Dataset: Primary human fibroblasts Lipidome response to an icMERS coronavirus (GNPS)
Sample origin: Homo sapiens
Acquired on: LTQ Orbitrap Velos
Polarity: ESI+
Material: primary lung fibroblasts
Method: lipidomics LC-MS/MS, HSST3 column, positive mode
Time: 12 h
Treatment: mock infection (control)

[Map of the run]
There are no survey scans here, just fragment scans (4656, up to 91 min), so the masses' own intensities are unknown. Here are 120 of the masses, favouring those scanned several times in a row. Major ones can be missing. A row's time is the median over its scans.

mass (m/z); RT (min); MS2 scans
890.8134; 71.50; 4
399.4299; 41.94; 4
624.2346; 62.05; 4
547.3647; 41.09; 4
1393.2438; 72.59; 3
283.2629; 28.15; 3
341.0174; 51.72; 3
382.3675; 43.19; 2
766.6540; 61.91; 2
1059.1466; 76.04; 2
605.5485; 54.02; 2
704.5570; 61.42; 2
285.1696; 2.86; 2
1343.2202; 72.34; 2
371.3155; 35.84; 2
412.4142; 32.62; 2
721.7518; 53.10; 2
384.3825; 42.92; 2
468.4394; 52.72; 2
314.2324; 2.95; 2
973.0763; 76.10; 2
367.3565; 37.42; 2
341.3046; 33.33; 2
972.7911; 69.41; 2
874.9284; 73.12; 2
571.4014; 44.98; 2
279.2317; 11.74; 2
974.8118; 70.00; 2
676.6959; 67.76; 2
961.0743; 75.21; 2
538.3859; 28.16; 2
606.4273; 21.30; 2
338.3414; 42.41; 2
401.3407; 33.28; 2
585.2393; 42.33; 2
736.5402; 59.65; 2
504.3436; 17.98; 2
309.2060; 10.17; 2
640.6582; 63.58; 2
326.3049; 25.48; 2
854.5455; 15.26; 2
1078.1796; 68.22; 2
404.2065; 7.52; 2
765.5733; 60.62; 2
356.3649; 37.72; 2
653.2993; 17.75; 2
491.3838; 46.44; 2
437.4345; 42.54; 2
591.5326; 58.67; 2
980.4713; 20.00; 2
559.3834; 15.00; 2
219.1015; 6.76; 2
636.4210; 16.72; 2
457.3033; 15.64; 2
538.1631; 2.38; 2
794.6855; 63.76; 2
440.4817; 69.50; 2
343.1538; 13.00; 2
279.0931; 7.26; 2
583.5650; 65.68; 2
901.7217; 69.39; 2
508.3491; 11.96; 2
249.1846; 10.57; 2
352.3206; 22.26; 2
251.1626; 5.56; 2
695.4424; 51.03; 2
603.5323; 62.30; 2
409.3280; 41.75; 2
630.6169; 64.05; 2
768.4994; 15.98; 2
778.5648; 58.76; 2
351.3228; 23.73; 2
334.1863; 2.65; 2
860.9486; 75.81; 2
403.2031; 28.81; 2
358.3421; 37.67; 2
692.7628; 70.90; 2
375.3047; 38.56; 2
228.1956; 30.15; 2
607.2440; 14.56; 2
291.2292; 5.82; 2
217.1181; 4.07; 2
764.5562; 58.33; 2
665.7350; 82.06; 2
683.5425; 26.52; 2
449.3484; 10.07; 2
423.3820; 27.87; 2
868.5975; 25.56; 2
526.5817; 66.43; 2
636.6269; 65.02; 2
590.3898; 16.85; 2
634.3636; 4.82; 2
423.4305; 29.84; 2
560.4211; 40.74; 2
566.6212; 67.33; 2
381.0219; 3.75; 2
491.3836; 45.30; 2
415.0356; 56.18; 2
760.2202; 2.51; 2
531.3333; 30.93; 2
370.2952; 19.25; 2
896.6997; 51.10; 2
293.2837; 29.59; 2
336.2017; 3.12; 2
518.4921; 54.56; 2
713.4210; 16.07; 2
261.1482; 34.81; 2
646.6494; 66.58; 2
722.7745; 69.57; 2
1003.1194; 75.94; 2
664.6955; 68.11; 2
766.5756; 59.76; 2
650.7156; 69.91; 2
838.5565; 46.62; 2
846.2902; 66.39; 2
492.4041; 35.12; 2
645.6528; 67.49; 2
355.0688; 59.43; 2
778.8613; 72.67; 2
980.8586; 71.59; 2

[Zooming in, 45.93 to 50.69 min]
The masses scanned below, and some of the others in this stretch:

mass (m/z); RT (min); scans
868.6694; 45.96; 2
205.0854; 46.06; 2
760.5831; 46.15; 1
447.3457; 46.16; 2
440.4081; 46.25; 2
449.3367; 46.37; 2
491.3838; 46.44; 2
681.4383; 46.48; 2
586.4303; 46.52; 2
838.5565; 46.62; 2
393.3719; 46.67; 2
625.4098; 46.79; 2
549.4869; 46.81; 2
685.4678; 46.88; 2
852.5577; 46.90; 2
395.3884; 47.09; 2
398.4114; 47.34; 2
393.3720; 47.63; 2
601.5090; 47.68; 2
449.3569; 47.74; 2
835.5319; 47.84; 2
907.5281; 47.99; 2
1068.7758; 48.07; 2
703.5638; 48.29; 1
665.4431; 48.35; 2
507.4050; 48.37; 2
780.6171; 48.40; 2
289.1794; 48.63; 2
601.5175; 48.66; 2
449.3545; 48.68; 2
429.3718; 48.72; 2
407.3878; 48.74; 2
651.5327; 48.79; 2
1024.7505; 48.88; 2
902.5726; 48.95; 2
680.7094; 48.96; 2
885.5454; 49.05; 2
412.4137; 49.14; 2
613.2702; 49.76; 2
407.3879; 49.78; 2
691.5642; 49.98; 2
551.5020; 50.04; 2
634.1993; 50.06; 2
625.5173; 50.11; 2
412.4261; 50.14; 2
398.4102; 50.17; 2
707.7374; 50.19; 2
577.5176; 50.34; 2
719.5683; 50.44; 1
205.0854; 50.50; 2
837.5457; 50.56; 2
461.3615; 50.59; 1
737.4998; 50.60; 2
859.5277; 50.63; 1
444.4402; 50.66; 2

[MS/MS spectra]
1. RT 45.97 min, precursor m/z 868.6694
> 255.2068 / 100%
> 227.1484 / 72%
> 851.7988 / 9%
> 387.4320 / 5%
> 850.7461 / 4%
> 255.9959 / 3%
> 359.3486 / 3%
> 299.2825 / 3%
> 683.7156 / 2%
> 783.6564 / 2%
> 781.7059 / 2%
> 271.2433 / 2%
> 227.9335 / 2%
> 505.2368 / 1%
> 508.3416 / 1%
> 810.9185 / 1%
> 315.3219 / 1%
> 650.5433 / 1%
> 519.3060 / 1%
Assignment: The ion is C46H94NO13+. This scan alone may not settle the call. Much of the strong signal is not assigned to this ion.

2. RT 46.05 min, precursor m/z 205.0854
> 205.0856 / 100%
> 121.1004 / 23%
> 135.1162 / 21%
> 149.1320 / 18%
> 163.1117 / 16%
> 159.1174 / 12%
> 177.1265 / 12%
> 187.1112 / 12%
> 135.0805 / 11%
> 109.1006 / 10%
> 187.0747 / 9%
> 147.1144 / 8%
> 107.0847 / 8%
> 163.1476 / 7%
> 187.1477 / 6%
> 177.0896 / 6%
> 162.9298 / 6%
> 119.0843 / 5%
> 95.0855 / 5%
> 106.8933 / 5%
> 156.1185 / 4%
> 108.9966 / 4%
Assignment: The ion is C12H13O3+. This scan alone may not settle the call.

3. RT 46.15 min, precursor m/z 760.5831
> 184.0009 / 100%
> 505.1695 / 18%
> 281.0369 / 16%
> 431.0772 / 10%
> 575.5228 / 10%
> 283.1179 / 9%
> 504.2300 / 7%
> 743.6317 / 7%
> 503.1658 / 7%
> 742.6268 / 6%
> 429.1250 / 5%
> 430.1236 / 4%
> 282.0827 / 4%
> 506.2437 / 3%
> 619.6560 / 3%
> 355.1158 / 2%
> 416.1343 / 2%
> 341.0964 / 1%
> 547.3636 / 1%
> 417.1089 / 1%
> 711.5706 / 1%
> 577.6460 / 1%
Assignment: A weak lead: PC 34:1, C42H82NO8P, [M+H]+.
Peaks: 184.0009 = C3H7NO6P+

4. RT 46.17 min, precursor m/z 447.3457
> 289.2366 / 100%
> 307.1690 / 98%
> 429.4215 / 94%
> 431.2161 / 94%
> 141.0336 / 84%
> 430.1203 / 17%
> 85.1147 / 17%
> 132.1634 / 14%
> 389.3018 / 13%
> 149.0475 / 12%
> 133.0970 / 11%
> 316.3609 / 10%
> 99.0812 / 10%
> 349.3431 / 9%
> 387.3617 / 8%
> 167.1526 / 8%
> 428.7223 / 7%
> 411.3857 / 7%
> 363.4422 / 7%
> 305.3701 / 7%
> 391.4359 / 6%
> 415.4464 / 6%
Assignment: Ion formula probably C28H47O4+. Much of the strong signal is not assigned to this ion.

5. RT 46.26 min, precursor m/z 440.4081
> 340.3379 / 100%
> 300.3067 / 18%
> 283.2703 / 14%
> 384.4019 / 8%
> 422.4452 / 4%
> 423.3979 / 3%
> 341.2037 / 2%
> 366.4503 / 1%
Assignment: The ion is C27H54NO3+. This scan alone may not settle the call. Much of the strong signal is not assigned to this ion.

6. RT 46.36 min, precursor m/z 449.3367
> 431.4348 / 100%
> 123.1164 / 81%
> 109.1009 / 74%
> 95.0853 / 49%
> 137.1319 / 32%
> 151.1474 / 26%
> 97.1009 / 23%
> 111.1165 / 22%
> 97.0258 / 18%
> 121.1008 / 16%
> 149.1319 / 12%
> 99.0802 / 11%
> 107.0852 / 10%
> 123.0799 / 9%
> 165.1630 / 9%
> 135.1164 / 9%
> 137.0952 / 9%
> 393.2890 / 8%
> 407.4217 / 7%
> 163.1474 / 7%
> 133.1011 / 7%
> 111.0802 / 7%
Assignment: Low-mass fragments fit 165.1630 C12H21+, 163.1474 C12H19+, 151.1474 C11H19+, 149.1319 C11H17+, 137.1319 C10H17+, 135.1164 C10H15+, 133.1011 C10H13+, 123.1164 C9H15+, 121.1008 C9H13+, 111.1165 C8H15+, 109.1009 C8H13+, 107.0852 C8H11+, 97.1009 C7H13+, 95.0853 C7H11+. No confident formula. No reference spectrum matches.

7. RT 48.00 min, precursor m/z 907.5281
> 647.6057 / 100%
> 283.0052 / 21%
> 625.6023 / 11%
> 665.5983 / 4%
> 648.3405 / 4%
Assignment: [M+Na]+ of PI 38:5, C47H81O13P. This ion alone may not settle the call.

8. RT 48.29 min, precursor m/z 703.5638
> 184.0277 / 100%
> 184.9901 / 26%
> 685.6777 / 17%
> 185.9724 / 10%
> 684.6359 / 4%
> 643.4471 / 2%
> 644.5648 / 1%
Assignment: Ion formula probably C39H78N2O6P+. What was isolated is the M+2 isotope of that ion.

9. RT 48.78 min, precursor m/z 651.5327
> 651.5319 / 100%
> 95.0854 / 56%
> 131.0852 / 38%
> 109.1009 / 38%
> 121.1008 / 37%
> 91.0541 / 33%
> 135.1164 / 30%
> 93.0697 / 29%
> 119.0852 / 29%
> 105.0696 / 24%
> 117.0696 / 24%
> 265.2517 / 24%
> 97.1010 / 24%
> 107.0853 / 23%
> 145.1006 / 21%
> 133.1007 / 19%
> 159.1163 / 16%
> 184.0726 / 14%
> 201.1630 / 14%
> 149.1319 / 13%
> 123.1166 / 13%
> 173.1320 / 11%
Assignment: Ion C43H71O4+, likely [M+H-H2O]+ of C43H72O5; structure open. Likely class: Glycerolipids.
Peaks: 651.5319 = C43H71O4+ precursor; 265.2517 = C18H33O+; 201.1630 = C15H21+; 173.1320 = C13H17+; 159.1163 = C12H15+; 149.1319 = C11H17+; 145.1006 = C11H13+; 135.1164 = C10H15+; 133.1007 = C10H13+; 131.0852 = C10H11+; 123.1166 = C9H15+; 121.1008 = C9H13+; 119.0852 = C9H11+; 117.0696 = C9H9+; 109.1009 = C8H13+; 107.0853 = C8H11+; 105.0696 = C8H9+; 97.1010 = C7H13+; 95.0854 = C7H11+; 93.0697 = C7H9+; 91.0541 = C7H7+

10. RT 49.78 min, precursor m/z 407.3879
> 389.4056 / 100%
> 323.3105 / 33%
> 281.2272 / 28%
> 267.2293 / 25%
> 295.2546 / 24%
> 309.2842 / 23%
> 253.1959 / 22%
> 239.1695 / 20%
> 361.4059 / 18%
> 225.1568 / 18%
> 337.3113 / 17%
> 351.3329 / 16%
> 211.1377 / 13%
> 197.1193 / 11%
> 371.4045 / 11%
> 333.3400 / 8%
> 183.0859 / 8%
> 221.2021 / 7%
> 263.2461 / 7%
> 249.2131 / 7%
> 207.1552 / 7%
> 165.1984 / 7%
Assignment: The ion is C27H51O2+. This scan alone may not settle the call. Much of the strong signal is not assigned to this ion.

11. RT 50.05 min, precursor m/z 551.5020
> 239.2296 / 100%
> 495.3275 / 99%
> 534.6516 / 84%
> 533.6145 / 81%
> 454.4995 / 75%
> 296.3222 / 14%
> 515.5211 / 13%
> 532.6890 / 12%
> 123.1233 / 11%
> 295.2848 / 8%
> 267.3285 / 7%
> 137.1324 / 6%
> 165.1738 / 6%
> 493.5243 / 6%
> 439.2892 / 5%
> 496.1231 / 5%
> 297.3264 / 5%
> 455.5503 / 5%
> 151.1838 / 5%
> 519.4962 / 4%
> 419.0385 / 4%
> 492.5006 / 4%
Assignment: The ion is C35H67O4+. This scan alone may not settle the call.

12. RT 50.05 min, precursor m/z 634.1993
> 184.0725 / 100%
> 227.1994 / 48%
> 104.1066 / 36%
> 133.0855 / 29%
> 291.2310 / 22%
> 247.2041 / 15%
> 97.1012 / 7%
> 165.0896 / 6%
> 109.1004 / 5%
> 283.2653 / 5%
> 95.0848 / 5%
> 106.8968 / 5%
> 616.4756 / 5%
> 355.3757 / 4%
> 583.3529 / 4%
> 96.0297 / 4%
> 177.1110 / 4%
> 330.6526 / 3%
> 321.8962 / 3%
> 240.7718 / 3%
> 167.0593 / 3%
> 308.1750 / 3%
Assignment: Low-mass fragments fit 109.1004 C8H13+, 104.1066 C5H14NO+, 97.1012 C7H13+. Possible markers: 104.1066 (choline). No confident formula. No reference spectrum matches.

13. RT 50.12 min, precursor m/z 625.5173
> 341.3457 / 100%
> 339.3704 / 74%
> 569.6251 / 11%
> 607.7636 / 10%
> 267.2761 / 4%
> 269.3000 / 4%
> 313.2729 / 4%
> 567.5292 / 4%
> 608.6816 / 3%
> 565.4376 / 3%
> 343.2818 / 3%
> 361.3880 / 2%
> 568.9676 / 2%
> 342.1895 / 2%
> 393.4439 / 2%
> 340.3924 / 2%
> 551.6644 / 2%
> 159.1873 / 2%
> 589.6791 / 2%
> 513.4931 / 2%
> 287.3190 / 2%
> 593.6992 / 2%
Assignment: Ion formula probably C41H69O4+. This scan alone may not settle the call. Much of the strong signal is not assigned to this ion.

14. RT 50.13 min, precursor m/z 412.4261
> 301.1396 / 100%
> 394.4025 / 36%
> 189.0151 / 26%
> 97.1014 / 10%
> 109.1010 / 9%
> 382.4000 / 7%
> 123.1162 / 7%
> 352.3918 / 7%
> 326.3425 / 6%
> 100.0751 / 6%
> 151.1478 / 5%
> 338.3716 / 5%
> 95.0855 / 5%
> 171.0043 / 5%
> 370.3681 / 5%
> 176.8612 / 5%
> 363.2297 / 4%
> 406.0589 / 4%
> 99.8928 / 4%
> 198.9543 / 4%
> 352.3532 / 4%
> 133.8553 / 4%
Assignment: Low-mass fragments fit 151.1478 C11H19+, 123.1162 C9H15+, 109.1010 C8H13+, 97.1014 C7H13+, 95.0855 C7H11+. No confident formula. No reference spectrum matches.

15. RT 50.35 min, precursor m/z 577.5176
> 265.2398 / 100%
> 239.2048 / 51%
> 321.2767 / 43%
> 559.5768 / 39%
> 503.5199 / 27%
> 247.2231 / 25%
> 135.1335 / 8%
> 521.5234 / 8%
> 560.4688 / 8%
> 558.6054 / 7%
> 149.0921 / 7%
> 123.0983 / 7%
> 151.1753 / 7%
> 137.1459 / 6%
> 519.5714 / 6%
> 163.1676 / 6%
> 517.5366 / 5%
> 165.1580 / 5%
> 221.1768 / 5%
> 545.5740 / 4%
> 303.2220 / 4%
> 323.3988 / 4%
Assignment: Ion formula probably C37H69O4+.

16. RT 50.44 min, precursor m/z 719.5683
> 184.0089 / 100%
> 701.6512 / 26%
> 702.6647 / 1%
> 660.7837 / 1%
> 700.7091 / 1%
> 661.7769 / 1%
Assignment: Ion formula probably C39H80N2O7P+. This scan alone may not settle the call.

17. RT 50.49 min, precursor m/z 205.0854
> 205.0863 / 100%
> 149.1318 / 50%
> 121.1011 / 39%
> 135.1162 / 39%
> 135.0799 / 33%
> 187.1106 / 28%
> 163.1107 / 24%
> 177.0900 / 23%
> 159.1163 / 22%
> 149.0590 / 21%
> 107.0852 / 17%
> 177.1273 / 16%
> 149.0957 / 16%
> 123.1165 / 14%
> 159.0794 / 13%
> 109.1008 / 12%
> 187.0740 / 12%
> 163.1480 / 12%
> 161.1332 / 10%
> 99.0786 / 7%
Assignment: The ion is C12H13O3+.

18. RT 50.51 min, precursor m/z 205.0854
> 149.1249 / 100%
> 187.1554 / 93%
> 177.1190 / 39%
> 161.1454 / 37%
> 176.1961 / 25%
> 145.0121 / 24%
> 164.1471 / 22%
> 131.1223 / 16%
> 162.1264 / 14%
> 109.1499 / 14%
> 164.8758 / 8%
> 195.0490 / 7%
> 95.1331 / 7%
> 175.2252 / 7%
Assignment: The ion is C12H13O3+. This scan alone may not settle the call. Much of the strong signal is not assigned to this ion.

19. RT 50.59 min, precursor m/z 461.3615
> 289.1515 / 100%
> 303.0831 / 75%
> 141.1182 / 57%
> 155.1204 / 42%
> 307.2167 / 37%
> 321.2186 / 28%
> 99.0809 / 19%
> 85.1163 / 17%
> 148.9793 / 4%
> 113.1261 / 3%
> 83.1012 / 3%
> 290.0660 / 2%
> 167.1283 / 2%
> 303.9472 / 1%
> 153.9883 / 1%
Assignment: Ion formula probably C29H49O4+. This scan alone may not settle the call. Much of the strong signal is not assigned to this ion.

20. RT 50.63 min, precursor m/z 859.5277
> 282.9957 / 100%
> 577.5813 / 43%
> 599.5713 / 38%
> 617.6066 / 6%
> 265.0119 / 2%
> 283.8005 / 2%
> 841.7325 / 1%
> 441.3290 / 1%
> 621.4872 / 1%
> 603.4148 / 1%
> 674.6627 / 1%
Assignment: Ion C43H81NaO13P+, likely [M+Na]+ of C43H81O13P; structure open. This scan alone may not settle the call.

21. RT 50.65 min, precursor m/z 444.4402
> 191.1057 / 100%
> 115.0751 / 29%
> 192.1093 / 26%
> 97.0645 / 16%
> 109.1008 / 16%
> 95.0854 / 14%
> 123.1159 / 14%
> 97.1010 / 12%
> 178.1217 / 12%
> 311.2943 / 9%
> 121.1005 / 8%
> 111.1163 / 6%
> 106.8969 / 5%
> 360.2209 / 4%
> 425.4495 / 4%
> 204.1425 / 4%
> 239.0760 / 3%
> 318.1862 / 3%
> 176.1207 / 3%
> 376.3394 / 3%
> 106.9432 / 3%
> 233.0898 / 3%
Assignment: Ion formula probably C27H58NO3+. This scan alone may not settle the call.

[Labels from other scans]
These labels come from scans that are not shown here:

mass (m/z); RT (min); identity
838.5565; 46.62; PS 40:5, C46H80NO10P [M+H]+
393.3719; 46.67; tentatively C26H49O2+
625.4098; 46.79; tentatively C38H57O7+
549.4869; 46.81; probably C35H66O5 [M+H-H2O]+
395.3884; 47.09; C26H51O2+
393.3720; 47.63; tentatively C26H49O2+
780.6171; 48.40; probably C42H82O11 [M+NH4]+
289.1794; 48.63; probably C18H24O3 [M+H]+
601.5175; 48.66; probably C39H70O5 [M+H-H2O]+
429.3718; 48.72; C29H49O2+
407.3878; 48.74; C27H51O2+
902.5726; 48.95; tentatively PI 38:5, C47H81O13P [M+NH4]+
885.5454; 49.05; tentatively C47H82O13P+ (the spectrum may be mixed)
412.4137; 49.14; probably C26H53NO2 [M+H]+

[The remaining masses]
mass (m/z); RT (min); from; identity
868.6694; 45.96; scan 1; probably C46H94NO13+ (the spectrum may be mixed)
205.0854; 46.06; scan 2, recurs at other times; probably C12H13O3+ (perhaps background, or a peak's tail)
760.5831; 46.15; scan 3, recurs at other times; tentatively PC 34:1, C42H82NO8P [M+H]+ (perhaps background, or a peak's tail)
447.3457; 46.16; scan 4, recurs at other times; tentatively C28H47O4+ (the spectrum may be mixed) (perhaps background, or a peak's tail)
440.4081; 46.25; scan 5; probably C27H54NO3+ (the spectrum may be mixed)
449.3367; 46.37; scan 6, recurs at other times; unknown (perhaps background, or a peak's tail)
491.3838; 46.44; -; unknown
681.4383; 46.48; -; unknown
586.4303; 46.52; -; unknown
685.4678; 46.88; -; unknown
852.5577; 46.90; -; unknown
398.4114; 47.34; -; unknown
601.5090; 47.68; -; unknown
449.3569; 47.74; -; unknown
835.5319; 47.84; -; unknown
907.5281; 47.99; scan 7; likely PI 38:5, C47H81O13P [M+Na]+
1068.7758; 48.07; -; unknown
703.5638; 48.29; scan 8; perhaps an isotope peak of C39H78N2O6P+
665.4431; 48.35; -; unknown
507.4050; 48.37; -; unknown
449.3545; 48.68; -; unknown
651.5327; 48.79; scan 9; probably C43H72O5 [M+H-H2O]+
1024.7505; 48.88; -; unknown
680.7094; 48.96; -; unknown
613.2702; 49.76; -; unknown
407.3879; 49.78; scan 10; probably C27H51O2+ (the spectrum may be mixed)
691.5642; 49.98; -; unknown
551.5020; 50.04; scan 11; probably C35H67O4+
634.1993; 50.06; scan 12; unknown
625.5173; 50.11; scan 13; tentatively C41H69O4+ (the spectrum may be mixed)
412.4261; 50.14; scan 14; unknown
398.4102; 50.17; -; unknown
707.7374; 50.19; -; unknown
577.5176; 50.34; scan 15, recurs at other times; tentatively C37H69O4+ (perhaps background, or a peak's tail)
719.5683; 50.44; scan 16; tentatively C39H80N2O7P+
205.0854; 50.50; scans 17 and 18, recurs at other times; probably C12H13O3+ (perhaps background, or a peak's tail)
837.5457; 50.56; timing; probably [M+H]+ of the molecule that gives 859.5277 (C43H81O13P)
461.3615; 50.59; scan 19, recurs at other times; tentatively C29H49O4+ (the spectrum may be mixed) (perhaps background, or a peak's tail)
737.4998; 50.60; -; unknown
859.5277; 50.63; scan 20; probably C43H81O13P [M+Na]+
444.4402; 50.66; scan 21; tentatively C27H58NO3+

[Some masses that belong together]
- At 50.63 min, 2 masses probably come from one molecule, C43H81O13P: 859.5277 [M+Na]+ and 837.5457 [M+H]+.